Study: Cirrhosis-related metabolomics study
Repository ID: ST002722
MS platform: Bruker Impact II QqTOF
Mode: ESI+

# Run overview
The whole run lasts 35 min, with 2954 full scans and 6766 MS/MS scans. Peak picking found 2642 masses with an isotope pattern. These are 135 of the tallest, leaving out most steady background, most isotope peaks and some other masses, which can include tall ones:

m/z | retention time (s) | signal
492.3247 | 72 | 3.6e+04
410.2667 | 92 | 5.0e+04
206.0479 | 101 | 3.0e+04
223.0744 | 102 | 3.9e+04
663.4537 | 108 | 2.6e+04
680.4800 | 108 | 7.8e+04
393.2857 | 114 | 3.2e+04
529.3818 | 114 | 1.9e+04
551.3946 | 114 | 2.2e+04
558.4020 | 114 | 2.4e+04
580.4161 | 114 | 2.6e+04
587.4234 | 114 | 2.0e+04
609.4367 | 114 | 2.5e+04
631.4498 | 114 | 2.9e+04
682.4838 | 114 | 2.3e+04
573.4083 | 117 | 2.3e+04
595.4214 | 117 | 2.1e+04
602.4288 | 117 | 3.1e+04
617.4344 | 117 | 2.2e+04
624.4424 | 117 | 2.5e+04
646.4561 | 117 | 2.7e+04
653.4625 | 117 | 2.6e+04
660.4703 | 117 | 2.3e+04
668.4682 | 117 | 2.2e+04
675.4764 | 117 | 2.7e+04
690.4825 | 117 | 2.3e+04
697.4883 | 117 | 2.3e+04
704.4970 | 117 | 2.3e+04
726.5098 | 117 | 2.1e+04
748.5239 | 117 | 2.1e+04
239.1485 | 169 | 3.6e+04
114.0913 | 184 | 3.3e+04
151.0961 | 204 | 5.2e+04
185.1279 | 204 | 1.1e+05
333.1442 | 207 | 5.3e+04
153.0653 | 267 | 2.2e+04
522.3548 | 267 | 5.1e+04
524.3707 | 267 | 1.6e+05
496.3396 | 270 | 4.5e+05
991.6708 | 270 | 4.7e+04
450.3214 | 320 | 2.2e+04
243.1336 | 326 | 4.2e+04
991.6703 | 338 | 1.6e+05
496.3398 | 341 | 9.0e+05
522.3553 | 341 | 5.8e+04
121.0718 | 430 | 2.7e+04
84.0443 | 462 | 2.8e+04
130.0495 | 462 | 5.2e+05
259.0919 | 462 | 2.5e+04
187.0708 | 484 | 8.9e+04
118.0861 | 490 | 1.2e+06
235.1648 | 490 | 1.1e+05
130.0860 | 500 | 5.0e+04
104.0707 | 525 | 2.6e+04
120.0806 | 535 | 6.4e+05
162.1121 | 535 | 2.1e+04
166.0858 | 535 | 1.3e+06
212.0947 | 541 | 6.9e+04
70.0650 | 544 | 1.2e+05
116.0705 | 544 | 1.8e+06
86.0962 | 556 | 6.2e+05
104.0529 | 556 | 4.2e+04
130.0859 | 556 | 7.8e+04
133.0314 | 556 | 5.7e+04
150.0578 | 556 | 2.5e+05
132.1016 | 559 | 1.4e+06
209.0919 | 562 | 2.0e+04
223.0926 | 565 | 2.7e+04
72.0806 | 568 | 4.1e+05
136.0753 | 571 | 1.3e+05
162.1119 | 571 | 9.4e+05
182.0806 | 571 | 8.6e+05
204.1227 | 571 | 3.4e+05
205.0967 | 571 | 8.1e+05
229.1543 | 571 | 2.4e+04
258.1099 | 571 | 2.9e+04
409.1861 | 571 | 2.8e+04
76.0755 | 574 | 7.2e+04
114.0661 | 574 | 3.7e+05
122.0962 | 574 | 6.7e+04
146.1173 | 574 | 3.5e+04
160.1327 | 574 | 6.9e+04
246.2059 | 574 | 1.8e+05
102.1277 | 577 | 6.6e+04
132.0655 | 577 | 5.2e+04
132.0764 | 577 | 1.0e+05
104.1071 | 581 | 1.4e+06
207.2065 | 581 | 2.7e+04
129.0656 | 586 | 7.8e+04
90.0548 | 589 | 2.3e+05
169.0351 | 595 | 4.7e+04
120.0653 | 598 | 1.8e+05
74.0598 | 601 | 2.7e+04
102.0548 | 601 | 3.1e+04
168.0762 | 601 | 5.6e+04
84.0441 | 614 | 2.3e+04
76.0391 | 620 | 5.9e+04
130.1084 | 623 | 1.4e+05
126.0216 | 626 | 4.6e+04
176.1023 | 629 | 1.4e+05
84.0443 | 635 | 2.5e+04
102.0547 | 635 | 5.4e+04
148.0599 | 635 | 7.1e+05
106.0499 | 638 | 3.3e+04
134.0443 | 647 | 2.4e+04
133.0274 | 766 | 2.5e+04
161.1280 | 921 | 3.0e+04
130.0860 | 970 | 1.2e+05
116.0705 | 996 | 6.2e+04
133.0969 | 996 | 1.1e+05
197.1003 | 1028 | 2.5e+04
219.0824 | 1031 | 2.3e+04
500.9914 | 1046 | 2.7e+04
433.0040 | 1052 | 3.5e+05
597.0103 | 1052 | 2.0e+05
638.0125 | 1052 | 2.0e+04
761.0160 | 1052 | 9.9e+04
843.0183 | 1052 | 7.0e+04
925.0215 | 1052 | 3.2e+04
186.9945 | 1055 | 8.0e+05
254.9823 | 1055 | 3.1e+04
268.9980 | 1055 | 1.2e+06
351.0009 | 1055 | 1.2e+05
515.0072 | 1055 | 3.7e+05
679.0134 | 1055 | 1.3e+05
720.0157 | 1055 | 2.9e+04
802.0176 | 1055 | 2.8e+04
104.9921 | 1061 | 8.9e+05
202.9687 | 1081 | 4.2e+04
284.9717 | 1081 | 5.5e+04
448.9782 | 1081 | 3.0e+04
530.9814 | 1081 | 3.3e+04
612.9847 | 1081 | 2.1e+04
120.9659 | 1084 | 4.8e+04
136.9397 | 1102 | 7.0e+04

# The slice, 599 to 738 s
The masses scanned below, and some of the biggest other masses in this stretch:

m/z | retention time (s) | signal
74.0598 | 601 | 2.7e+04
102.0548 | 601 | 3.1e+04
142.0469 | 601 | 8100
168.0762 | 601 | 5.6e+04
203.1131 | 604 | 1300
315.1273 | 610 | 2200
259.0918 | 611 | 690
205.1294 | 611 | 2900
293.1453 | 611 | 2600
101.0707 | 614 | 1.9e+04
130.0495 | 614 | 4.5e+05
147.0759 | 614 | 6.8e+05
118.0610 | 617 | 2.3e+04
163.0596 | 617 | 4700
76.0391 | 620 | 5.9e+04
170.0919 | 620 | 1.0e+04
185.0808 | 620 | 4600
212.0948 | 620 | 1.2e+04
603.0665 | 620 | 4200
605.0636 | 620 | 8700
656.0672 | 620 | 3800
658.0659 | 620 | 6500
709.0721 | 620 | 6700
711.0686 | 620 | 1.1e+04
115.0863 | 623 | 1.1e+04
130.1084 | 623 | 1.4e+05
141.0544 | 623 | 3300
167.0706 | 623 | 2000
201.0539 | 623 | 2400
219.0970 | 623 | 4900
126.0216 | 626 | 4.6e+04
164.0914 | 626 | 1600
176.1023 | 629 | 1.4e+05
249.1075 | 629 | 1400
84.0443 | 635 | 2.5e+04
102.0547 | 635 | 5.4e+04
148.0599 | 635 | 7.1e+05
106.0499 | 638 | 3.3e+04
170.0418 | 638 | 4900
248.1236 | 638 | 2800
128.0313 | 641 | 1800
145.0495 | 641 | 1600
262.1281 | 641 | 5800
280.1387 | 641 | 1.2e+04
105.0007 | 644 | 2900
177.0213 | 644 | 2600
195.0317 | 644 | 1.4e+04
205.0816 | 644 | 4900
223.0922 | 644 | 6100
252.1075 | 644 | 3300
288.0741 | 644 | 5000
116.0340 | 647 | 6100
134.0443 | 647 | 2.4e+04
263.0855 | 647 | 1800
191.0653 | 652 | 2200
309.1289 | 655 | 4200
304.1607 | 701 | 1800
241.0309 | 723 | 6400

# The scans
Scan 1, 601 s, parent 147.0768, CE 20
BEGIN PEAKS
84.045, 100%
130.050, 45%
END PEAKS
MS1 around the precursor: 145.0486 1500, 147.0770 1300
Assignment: Likely formula C5H10N2O3 ([M+H]+, ion C5H11N2O3+).
Chance of each structure for C5H10N2O3 [M+H]+:
- Glutamine, NC(=O)CCC(N)C(=O)O, p=44%
- something else, p=56%
Peak assignments:
- 84.045 C4H6NO+ (CH5NO2 lost)
- 130.050 C5H8NO3+ (NH3 lost)

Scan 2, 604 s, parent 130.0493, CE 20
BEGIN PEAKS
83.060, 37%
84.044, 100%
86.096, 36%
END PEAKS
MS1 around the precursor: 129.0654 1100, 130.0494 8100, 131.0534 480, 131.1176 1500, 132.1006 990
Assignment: Appears at about the same time as scan 1, and the two masses fit one molecule, C5H10N2O3, as [M+H]+ there and [M+H-NH3]+ here. So this ion is probably C5H8NO3+.
Chance of each structure for C5H7NO3 [M+H]+:
- Pyroglutamic acid, O=C1CCC(C(=O)O)N1, p=27%
- something else, p=73%
Peak assignments:
- 84.044 C4H6NO+ (CH2O2 lost)

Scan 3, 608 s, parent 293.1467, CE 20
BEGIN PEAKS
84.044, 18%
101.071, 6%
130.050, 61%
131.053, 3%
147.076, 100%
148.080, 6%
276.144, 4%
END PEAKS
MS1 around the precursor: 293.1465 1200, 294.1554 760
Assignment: Elutes with scan 1, and the two masses fit one molecule, C5H10N2O3, as [M+H]+ there and [2M+H]+ here. The ion is then C10H21N4O6+.
Peak assignments:
- 84.044 C4H6NO+
- 101.071 C4H9N2O+
- 130.050 C5H8NO3+
- 147.076 C5H11N2O3+

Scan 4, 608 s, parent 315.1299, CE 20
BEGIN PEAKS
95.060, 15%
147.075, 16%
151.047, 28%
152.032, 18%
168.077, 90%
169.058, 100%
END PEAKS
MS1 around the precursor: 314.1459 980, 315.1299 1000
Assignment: Comes out with scan 1, and together they fit one molecule, C5H10N2O3, as [M+H]+ there and [2M+Na]+ here. The ion is then C10H20N4NaO6+.
Peak assignments:
- 95.060 C5H7N2+
- 147.075 C5H11N2O3+

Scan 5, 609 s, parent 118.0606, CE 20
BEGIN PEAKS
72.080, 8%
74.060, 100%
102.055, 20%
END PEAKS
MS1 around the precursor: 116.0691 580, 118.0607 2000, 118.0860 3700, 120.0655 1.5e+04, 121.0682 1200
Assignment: Best ion formula, uncertain: C3H8N3O2+. The spectrum may be mixed.

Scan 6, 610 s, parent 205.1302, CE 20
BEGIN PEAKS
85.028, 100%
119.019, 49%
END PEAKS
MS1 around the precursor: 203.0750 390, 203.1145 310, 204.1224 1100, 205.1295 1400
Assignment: Best ion formula, uncertain: C7H17N4O3+. This scan alone may not settle the call.
Peak assignments:
- 85.028 C4H5O2+

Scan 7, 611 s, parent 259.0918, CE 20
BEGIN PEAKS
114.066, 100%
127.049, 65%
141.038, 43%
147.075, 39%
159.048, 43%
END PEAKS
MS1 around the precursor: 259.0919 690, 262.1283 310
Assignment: Best ion formula, uncertain: C10H15N2O6+. This scan alone may not settle the call.
Chance of each structure for C10H14N2O6 [M+H]+:
- Imidazoleacetic acid riboside, O=C(O)Cc1cn(C2OC(CO)C(O)C2O)cn1, p=8%
- 5-methyl-1-(3,4,5-trihydroxyoxan-2-yl)pyrimidine-2,4-dione, Cc1cn(C2OCC(O)C(O)C2O)c(=O)[nH]c1=O, p=4%
- 5-Methyluridine, Cc1cn(C2OC(CO)C(O)C2O)c(=O)[nH]c1=O, p=3%
- Cc1cn(C2OC(CO)C(CO)O2)c(=O)[nH]c1=O, p=3%
- something else, p=82%
Peak assignments:
- 127.049 C5H7N2O2+
- 141.038 C3H9O6+
- 147.075 C5H11N2O3+

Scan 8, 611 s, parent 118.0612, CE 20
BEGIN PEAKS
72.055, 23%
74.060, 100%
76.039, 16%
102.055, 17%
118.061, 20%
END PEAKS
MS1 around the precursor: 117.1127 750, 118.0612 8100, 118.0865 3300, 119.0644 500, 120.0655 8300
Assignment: Best ion formula, uncertain: C3H8N3O2+.

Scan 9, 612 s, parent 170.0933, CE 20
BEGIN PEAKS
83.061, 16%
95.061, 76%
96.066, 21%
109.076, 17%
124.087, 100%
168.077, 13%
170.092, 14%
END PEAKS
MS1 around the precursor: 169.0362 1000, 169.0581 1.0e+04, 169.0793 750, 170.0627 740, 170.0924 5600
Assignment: Likely formula C7H11N3O2 ([M+H]+, ion C7H12N3O2+).
Peak assignments:
- 83.061 C4H7N2+ (C3H5NO2 lost)
- 95.061 C5H7N2+ (C2H5NO2 lost)
- 109.076 C6H9N2+ (CH3NO2 lost)
- 124.087 C6H10N3+ (CH2O2 lost)
- 170.092 C7H12N3O2+ precursor

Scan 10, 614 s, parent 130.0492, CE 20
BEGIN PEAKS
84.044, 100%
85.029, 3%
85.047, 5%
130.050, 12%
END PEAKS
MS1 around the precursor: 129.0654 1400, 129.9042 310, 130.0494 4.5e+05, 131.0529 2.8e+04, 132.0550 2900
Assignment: This mass peaks at the same time as that of scan 1, and the two masses fit one molecule, C5H10N2O3, as [M+H]+ there and [M+H-NH3]+ here. The ion is then C5H8NO3+.
Peak assignments:
- 84.044 C4H6NO+ (CH2O2 lost)
- 130.050 C5H8NO3+ precursor

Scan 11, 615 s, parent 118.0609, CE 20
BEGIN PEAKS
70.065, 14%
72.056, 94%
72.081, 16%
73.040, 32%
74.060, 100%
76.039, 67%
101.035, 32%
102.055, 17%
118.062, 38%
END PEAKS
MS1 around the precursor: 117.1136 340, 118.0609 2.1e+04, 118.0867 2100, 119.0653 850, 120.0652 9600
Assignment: Likely formula C3H7N3O2 ([M+H]+, ion C3H8N3O2+).
Peak assignments:
- 73.040 C2H5N2O+ (CH3NO lost)
- 76.039 C2H6NO2+ (CH2N2 lost)
- 101.035 C3H5N2O2+ (NH3 lost)
- 118.062 C3H8N3O2+ precursor

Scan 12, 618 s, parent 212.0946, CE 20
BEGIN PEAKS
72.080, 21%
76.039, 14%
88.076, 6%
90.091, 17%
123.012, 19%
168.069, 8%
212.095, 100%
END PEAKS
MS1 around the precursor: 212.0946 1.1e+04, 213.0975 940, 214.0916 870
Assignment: Composition C7H18NO4S+; not identified further. Class: Organic sulfonic acids and derivatives.
Peak assignments:
- 72.080 C4H10N+
- 76.039 C2H6NO2+
- 88.076 C4H10NO+
- 90.091 C4H12NO+
- 123.012 C3H7O3S+ (C4H11NO lost)
- 168.069 C5H14NO3S+ (C2H4O lost)
- 212.095 C7H18NO4S+ precursor

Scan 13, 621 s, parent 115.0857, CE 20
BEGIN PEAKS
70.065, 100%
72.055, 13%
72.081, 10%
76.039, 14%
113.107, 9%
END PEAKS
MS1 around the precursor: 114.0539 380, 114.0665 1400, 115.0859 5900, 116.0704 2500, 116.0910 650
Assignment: Composition C5H11N2O+; not identified further. May be an in-source fragment.
Peak assignments:
- 70.065 C4H8N+ (CH3NO lost)
- 72.081 C4H10N+ (HNCO lost)

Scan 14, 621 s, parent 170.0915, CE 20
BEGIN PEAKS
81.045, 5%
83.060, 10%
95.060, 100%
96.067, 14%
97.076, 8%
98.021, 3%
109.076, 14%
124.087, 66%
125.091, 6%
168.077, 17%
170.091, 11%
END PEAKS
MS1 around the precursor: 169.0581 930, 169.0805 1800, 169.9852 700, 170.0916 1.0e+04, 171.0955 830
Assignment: Likely formula C7H11N3O2 ([M+H]+, ion C7H12N3O2+).
Peak assignments:
- 81.045 C4H5N2+ (C3H7NO2 lost)
- 83.060 C4H7N2+ (C3H5NO2 lost)
- 95.060 C5H7N2+ (C2H5NO2 lost)
- 97.076 C5H9N2+ (C2H3NO2 lost)
- 109.076 C6H9N2+ (CH3NO2 lost)
- 124.087 C6H10N3+ (CH2O2 lost)
- 170.091 C7H12N3O2+ precursor

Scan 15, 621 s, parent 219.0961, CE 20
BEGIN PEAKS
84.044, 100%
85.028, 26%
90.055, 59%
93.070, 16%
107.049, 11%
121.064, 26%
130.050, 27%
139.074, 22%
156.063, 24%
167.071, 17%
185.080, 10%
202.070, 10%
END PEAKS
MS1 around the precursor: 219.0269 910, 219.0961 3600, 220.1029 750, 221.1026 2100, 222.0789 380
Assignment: Likely formula C8H14N2O5 ([M+H]+, ion C8H15N2O5+). Class: Carboxylic acids and derivatives.
Chance of each structure for C8H14N2O5 [M+H]+:
- CC(NC(=O)CCC(N)C(=O)O)C(=O)O, p=32%
- something else, p=68%
Peak assignments:
- 84.044 C4H6NO+
- 85.028 C4H5O2+
- 90.055 C3H8NO2+
- 93.070 C7H9+
- 107.049 C7H7O+
- 130.050 C5H8NO3+ (C3H7NO2 lost)
- 156.063 C7H10NO3+ (CH5NO2 lost)
- 202.070 C8H12NO5+ (NH3 lost)

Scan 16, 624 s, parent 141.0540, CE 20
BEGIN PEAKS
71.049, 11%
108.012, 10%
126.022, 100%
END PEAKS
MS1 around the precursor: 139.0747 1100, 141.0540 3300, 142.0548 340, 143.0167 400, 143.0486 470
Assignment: Best ion formula, uncertain: C7H9O3+. This ion alone may not settle the call. Some main peaks are unassigned, so the spectrum may be mixed.

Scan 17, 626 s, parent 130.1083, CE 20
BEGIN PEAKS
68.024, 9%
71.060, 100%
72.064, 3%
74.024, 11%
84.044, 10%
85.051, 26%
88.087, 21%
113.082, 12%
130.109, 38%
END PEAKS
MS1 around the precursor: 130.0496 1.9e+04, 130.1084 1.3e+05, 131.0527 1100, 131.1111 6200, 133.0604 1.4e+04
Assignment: Likely formula C4H11N5 ([M+H]+, ion C4H12N5+).
Peak assignments:
- 71.060 C3H7N2+ (CH5N3 lost)
- 88.087 C3H10N3+ (CH2N2 lost)
- 113.082 C4H9N4+ (NH3 lost)
- 130.109 C4H12N5+ precursor

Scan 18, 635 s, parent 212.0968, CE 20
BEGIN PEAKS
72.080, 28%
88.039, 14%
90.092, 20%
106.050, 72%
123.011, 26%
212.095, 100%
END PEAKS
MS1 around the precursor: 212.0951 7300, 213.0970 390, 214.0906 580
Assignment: Composition C7H18NO4S+; not identified further. This scan alone may not settle the call.
Peak assignments:
- 72.080 C4H10N+
- 88.039 C3H6NO2+
- 90.092 C4H12NO+
- 106.050 C3H8NO3+
- 123.011 C3H7O3S+ (C4H11NO lost)
- 212.095 C7H18NO4S+ precursor

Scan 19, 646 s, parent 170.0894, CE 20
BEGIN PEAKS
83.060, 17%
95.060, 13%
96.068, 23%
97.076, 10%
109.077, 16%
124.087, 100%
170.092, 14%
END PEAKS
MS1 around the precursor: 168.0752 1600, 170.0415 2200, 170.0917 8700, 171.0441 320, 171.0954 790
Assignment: [M+H]+ of C7H11N3O2, probably 1-Methyl-L-histidine, Cn1cnc(CC(N)C(=O)O)c1.
Chance of each structure for C7H11N3O2 [M+H]+:
- 1-Methyl-L-histidine, Cn1cnc(CC(N)C(=O)O)c1, p=73%
- 3-methylhistidine, Cn1cncc1CC(N)C(=O)O, p=4%
- 2-amino-3-(2-methyl-1H-imidazol-5-yl)propanoic acid, Cc1ncc(CC(N)C(=O)O)[nH]1, p=3%
- something else, p=20%
Peak assignments:
- 83.060 C4H7N2+ from *c1cn(C)cn1
- 95.060 C5H7N2+ from *Cc1cn(C)cn1
- 97.076 C5H9N2+ from *Cc1cn(C)cn1
- 109.077 C6H9N2+ (CH3NO2 lost)
- 124.087 C6H10N3+ (CH2O2 lost)
- 170.092 C7H12N3O2+ precursor

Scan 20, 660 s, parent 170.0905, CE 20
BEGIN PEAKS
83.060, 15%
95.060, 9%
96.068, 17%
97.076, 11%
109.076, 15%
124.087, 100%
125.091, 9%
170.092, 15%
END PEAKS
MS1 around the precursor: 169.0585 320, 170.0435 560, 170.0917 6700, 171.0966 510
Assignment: [M+H]+ of C7H11N3O2, probably 1-Methyl-L-histidine, Cn1cnc(CC(N)C(=O)O)c1.
Chance of each structure for C7H11N3O2 [M+H]+:
- 1-Methyl-L-histidine, Cn1cnc(CC(N)C(=O)O)c1, p=72%
- 3-methylhistidine, Cn1cncc1CC(N)C(=O)O, p=4%
- 2-amino-3-(2-methyl-1H-imidazol-5-yl)propanoic acid, Cc1ncc(CC(N)C(=O)O)[nH]1, p=3%
- something else, p=21%
Peak assignments:
- 83.060 C4H7N2+ from *c1cn(C)cn1
- 95.060 C5H7N2+ from *Cc1cn(C)cn1
- 97.076 C5H9N2+ from *Cc1cn(C)cn1
- 109.076 C6H9N2+ (CH3NO2 lost)
- 124.087 C6H10N3+ (CH2O2 lost)
- 170.092 C7H12N3O2+ precursor

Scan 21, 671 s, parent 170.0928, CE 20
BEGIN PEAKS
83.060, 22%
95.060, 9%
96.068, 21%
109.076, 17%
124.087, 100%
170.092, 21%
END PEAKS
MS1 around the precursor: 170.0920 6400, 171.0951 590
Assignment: [M+H]+ of C7H11N3O2, probably 1-Methyl-L-histidine, Cn1cnc(CC(N)C(=O)O)c1. Class: Carboxylic acids and derivatives.
Chance of each structure for C7H11N3O2 [M+H]+:
- 1-Methyl-L-histidine, Cn1cnc(CC(N)C(=O)O)c1, p=73%
- 3-methylhistidine, Cn1cncc1CC(N)C(=O)O, p=4%
- 2-amino-3-(2-methyl-1H-imidazol-5-yl)propanoic acid, Cc1ncc(CC(N)C(=O)O)[nH]1, p=3%
- something else, p=20%
Peak assignments:
- 83.060 C4H7N2+ from *c1cn(C)cn1
- 95.060 C5H7N2+ from *Cc1cn(C)cn1
- 109.076 C6H9N2+ (CH3NO2 lost)
- 124.087 C6H10N3+ (CH2O2 lost)
- 170.092 C7H12N3O2+ precursor

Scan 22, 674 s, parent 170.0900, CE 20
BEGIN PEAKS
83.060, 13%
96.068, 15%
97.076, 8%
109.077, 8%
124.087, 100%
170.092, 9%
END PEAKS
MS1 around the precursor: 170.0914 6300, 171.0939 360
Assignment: [M+H]+ of C7H11N3O2, probably 1-Methyl-L-histidine, Cn1cnc(CC(N)C(=O)O)c1.
Chance of each structure for C7H11N3O2 [M+H]+:
- 1-Methyl-L-histidine, Cn1cnc(CC(N)C(=O)O)c1, p=73%
- 3-methylhistidine, Cn1cncc1CC(N)C(=O)O, p=4%
- 2-amino-3-(2-methyl-1H-imidazol-5-yl)propanoic acid, Cc1ncc(CC(N)C(=O)O)[nH]1, p=3%
- something else, p=20%
Peak assignments:
- 83.060 C4H7N2+ from *c1cn(C)cn1
- 97.076 C5H9N2+ from *Cc1cn(C)cn1
- 109.077 C6H9N2+ (CH3NO2 lost)
- 124.087 C6H10N3+ (CH2O2 lost)
- 170.092 C7H12N3O2+ precursor

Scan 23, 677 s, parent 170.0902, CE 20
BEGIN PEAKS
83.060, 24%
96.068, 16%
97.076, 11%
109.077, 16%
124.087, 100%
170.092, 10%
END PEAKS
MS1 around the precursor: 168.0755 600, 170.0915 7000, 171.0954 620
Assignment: [M+H]+ of C7H11N3O2, probably 1-Methyl-L-histidine, Cn1cnc(CC(N)C(=O)O)c1. Class: Carboxylic acids and derivatives.
Chance of each structure for C7H11N3O2 [M+H]+:
- 1-Methyl-L-histidine, Cn1cnc(CC(N)C(=O)O)c1, p=73%
- 3-methylhistidine, Cn1cncc1CC(N)C(=O)O, p=4%
- 2-amino-3-(2-methyl-1H-imidazol-5-yl)propanoic acid, Cc1ncc(CC(N)C(=O)O)[nH]1, p=3%
- something else, p=20%
Peak assignments:
- 83.060 C4H7N2+ from *c1cn(C)cn1
- 97.076 C5H9N2+ from *Cc1cn(C)cn1
- 109.077 C6H9N2+ (CH3NO2 lost)
- 124.087 C6H10N3+ (CH2O2 lost)
- 170.092 C7H12N3O2+ precursor

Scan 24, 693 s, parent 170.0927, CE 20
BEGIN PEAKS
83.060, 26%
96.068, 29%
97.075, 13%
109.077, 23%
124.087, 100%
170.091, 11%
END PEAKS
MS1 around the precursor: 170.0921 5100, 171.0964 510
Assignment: [M+H]+ of C7H11N3O2, probably 1-Methyl-L-histidine, Cn1cnc(CC(N)C(=O)O)c1.
Chance of each structure for C7H11N3O2 [M+H]+:
- 1-Methyl-L-histidine, Cn1cnc(CC(N)C(=O)O)c1, p=73%
- 3-methylhistidine, Cn1cncc1CC(N)C(=O)O, p=4%
- 2-amino-3-(2-methyl-1H-imidazol-5-yl)propanoic acid, Cc1ncc(CC(N)C(=O)O)[nH]1, p=3%
- something else, p=20%
Peak assignments:
- 83.060 C4H7N2+ from *c1cn(C)cn1
- 97.075 C5H9N2+ from *Cc1cn(C)cn1
- 109.077 C6H9N2+ (CH3NO2 lost)
- 124.087 C6H10N3+ (CH2O2 lost)
- 170.091 C7H12N3O2+ precursor

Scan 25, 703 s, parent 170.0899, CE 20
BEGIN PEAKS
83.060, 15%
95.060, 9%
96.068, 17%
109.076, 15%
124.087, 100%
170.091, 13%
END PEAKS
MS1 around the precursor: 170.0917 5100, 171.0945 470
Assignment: [M+H]+ of C7H11N3O2, probably 1-Methyl-L-histidine, Cn1cnc(CC(N)C(=O)O)c1. Class: Carboxylic acids and derivatives.
Chance of each structure for C7H11N3O2 [M+H]+:
- 1-Methyl-L-histidine, Cn1cnc(CC(N)C(=O)O)c1, p=73%
- 3-methylhistidine, Cn1cncc1CC(N)C(=O)O, p=4%
- 2-amino-3-(2-methyl-1H-imidazol-5-yl)propanoic acid, Cc1ncc(CC(N)C(=O)O)[nH]1, p=3%
- something else, p=20%
Peak assignments:
- 83.060 C4H7N2+ from *c1cn(C)cn1
- 95.060 C5H7N2+ from *Cc1cn(C)cn1
- 109.076 C6H9N2+ (CH3NO2 lost)
- 124.087 C6H10N3+ (CH2O2 lost)
- 170.091 C7H12N3O2+ precursor

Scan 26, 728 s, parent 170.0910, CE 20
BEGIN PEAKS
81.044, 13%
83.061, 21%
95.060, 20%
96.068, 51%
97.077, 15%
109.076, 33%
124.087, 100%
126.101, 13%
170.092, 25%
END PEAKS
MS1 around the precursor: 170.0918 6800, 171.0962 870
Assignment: [M+H]+ of C7H11N3O2, probably 1-Methyl-L-histidine, Cn1cnc(CC(N)C(=O)O)c1. Class: Carboxylic acids and derivatives.
Chance of each structure for C7H11N3O2 [M+H]+:
- 1-Methyl-L-histidine, Cn1cnc(CC(N)C(=O)O)c1, p=87%
- something else, p=13%
Peak assignments:
- 81.044 C4H5N2+ from *c1cn(C)cn1
- 83.061 C4H7N2+ from *c1cn(C)cn1
- 95.060 C5H7N2+ from *Cc1cn(C)cn1
- 97.077 C5H9N2+ from *Cc1cn(C)cn1
- 109.076 C6H9N2+ (CH3NO2 lost)
- 124.087 C6H10N3+ (CH2O2 lost)
- 126.101 C6H12N3+ (CO2 lost)
- 170.092 C7H12N3O2+ precursor

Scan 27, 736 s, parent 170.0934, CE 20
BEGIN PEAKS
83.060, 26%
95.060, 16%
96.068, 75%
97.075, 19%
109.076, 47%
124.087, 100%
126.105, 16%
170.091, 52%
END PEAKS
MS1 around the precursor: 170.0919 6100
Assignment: [M+H]+ of C7H11N3O2; best candidate, uncertain: 3-methylhistidine, Cn1cncc1CC(N)C(=O)O. Class: Carboxylic acids and derivatives.
Chance of each structure for C7H11N3O2 [M+H]+:
- 3-methylhistidine, Cn1cncc1CC(N)C(=O)O, p=59%
- 1-Methyl-L-histidine, Cn1cnc(CC(N)C(=O)O)c1, p=19%
- something else, p=22%
Peak assignments:
- 83.060 C4H7N2+ (C3H5NO2 lost)
- 95.060 C5H7N2+ (C2H5NO2 lost)
- 97.075 C5H9N2+ (C2H3NO2 lost)
- 109.076 C6H9N2+ (CH3NO2 lost)
- 124.087 C6H10N3+ (CH2O2 lost)
- 170.091 C7H12N3O2+ precursor

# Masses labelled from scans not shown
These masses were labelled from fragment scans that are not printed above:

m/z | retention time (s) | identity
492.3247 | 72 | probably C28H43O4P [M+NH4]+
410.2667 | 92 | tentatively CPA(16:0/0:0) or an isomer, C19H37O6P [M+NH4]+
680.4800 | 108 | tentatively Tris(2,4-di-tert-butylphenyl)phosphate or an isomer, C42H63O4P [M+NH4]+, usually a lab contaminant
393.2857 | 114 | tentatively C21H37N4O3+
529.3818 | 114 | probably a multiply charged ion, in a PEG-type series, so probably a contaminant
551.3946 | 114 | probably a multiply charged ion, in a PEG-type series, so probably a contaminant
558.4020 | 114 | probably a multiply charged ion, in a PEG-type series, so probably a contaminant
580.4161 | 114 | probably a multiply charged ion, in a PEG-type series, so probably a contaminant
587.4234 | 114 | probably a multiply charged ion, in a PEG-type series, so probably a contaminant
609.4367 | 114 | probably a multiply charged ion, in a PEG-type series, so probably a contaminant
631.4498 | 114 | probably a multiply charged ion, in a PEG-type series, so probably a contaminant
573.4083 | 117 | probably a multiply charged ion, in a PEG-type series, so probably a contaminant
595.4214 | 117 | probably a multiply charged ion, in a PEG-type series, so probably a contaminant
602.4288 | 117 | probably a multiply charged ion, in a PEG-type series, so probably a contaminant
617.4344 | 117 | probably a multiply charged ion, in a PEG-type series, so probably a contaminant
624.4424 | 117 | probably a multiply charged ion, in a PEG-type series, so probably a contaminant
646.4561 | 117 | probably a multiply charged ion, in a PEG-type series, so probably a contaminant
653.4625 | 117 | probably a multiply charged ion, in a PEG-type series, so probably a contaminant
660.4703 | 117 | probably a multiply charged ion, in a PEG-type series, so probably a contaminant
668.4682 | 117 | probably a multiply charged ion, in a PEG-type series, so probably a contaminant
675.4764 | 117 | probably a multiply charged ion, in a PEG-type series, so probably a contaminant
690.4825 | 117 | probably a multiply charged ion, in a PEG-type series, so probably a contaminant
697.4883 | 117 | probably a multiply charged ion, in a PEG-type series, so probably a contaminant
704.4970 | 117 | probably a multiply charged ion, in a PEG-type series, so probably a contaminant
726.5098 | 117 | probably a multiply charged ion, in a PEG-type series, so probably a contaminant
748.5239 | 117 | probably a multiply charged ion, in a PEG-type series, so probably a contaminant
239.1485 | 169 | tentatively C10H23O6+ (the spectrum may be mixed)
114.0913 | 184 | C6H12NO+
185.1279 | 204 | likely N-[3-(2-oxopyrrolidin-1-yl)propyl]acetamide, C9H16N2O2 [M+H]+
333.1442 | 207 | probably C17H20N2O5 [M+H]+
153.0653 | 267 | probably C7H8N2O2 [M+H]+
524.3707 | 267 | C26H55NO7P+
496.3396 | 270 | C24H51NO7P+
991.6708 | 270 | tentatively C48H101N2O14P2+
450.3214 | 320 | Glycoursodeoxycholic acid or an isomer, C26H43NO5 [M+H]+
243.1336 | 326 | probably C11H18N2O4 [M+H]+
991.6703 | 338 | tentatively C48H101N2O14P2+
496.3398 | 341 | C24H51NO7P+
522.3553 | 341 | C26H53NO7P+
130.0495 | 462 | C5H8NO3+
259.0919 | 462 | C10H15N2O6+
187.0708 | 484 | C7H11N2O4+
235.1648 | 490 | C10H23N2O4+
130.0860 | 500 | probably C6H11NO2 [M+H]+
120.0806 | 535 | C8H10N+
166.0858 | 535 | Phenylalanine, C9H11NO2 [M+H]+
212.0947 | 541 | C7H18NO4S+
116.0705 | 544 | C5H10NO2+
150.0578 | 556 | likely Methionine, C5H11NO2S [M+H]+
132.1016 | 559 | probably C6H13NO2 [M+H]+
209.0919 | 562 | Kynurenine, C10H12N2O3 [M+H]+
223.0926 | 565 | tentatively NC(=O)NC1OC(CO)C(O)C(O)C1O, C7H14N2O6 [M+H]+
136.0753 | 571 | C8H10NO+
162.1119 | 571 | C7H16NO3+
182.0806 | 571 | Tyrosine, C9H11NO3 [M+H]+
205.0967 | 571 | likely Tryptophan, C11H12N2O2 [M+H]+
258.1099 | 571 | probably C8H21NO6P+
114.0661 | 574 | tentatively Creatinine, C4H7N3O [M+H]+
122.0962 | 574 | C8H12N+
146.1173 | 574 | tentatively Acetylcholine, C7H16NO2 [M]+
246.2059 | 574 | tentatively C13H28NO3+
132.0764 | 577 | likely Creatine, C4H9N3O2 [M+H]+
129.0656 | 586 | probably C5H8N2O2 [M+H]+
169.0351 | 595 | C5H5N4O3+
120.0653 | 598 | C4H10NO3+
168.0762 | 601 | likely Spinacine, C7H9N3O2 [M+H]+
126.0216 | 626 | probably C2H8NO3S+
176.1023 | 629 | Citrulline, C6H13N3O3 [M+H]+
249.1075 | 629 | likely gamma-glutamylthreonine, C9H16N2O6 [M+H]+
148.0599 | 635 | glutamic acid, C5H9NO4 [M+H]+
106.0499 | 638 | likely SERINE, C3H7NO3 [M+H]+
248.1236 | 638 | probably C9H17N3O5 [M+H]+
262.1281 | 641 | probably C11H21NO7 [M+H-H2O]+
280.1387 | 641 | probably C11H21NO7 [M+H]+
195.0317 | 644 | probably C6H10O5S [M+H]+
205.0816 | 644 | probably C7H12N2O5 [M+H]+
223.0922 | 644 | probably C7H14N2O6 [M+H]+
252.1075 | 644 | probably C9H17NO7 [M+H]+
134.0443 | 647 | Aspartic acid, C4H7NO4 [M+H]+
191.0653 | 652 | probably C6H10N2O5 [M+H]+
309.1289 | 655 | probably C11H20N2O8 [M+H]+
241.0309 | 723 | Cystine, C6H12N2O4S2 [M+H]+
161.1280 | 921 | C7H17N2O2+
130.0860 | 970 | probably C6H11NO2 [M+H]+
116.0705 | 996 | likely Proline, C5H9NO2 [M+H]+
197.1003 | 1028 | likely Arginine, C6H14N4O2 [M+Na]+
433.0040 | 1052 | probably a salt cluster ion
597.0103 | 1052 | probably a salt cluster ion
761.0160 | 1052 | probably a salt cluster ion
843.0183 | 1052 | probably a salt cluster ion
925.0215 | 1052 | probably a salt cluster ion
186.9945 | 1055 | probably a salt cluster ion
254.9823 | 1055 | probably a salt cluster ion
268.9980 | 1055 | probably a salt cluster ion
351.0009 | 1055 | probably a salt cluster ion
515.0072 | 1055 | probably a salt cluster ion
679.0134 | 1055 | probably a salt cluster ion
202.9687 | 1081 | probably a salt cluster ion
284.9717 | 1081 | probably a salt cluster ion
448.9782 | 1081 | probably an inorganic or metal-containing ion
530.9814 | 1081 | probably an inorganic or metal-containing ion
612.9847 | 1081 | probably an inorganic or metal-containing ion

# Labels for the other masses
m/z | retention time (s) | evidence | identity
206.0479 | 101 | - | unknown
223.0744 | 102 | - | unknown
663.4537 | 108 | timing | probably [M+H]+ of the molecule that gives 680.4800 (tentatively Tris(2,4-di-tert-butylphenyl)phosphate or an isomer), usually a lab contaminant
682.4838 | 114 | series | probably an ethoxylated polymer, one of a series 44.026 Da apart in neutral mass
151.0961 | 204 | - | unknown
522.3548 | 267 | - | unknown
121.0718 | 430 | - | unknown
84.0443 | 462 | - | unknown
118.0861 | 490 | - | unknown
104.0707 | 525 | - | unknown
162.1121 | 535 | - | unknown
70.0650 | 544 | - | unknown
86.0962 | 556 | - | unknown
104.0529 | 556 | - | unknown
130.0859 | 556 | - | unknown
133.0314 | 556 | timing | probably [M+H-NH3]+ of the molecule that gives 150.0578 (likely Methionine)
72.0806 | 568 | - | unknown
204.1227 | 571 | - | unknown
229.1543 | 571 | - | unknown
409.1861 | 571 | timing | probably [2M+H]+ of the molecule that gives 205.0967 (likely Tryptophan)
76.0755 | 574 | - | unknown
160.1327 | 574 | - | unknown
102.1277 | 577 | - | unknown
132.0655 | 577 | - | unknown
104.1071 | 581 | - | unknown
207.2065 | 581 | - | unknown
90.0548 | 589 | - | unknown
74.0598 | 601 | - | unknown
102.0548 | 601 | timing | probably [M+H-H2O]+ of the molecule that gives 120.0653 (C4H9NO3)
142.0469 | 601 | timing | probably [M+Na]+ of the molecule that gives 120.0653 (C4H9NO3)
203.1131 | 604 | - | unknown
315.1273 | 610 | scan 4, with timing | probably [2M+Na]+ of the molecule that gives 147.0759 (C5H10N2O3)
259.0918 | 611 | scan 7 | tentatively C10H15N2O6+
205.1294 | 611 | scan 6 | tentatively C7H17N4O3+
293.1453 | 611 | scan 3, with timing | probably [2M+H]+ of the molecule that gives 147.0759 (C5H10N2O3)
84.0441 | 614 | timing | probably an in-source fragment of the molecule that gives 147.0759 (C5H10N2O3)
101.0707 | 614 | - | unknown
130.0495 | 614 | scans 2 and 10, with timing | probably [M+H-NH3]+ of the molecule that gives 147.0759 (C5H10N2O3)
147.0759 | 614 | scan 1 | probably C5H10N2O3 [M+H]+
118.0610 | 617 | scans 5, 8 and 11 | probably C3H7N3O2 [M+H]+
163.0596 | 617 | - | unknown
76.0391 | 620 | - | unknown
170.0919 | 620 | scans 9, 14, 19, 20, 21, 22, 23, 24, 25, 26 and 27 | likely 1-Methyl-L-histidine, C7H11N3O2 [M+H]+
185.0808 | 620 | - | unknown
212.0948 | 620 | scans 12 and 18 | C7H18NO4S+
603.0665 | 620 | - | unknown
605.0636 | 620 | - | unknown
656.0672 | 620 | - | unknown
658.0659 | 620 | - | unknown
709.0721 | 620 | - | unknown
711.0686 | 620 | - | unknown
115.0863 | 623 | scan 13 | C5H11N2O+
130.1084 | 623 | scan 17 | probably C4H11N5 [M+H]+
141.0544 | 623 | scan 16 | tentatively C7H9O3+ (the spectrum may be mixed)
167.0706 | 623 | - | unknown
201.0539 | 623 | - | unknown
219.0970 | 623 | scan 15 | probably C8H14N2O5 [M+H]+
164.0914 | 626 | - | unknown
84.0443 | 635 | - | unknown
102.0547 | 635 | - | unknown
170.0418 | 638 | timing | probably [M+Na]+ of the molecule that gives 148.0599 (glutamic acid)
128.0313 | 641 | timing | probably [M+Na]+ of the molecule that gives 106.0499 (likely SERINE)
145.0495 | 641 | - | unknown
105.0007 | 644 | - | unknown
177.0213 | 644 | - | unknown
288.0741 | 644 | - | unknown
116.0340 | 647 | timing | probably [M+H-H2O]+ of the molecule that gives 134.0443 (Aspartic acid)
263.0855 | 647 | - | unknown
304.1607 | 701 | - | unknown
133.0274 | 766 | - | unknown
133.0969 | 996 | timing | probably [M+NH4]+ of the molecule that gives 116.0705 (likely Proline)
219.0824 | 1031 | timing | probably [M+2Na-H]+ of the molecule that gives 197.1003 (likely Arginine)
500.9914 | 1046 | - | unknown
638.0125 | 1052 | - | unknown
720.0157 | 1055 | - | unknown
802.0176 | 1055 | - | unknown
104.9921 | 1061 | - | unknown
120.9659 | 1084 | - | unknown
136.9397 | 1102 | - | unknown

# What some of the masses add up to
- At 108 s, 2 masses probably come from one molecule, tentatively Tris(2,4-di-tert-butylphenyl)phosphate or an isomer (C42H63O4P), usually a lab contaminant: 680.4800 [M+NH4]+ and 663.4537 [M+H]+.
- At 556 s, 2 masses probably come from one molecule, likely Methionine (C5H11NO2S): 150.0578 [M+H]+ and 133.0314 [M+H-NH3]+.
- At 571 s, 2 masses probably come from one molecule, likely Tryptophan (C11H12N2O2): 205.0967 [M+H]+ and 409.1861 [2M+H]+.
- At 598 s, 3 masses probably come from one molecule, C4H9NO3: 120.0653 [M+H]+, 142.0469 [M+Na]+ and 102.0548 [M+H-H2O]+.
- At 614 s, 5 masses probably come from one molecule, C5H10N2O3: 147.0759 [M+H]+, 293.1453 [2M+H]+, 315.1273 [2M+Na]+, 130.0495 [M+H-NH3]+ and 84.0441 fragment.
- At 635 s, 2 masses probably come from one molecule, glutamic acid (C5H9NO4): 148.0599 [M+H]+ and 170.0418 [M+Na]+.
- At 638 s, 2 masses probably come from one molecule, likely SERINE (C3H7NO3): 106.0499 [M+H]+ and 128.0313 [M+Na]+.
- At 647 s, 2 masses probably come from one molecule, Aspartic acid (C4H7NO4): 134.0443 [M+H]+ and 116.0340 [M+H-H2O]+.
- At 996 s, 2 masses probably come from one molecule, likely Proline (C5H9NO2): 116.0705 [M+H]+ and 133.0969 [M+NH4]+.
- At 1028 s, 2 masses probably come from one molecule, likely Arginine (C6H14N4O2): 197.1003 [M+Na]+ and 219.0824 [M+2Na-H]+.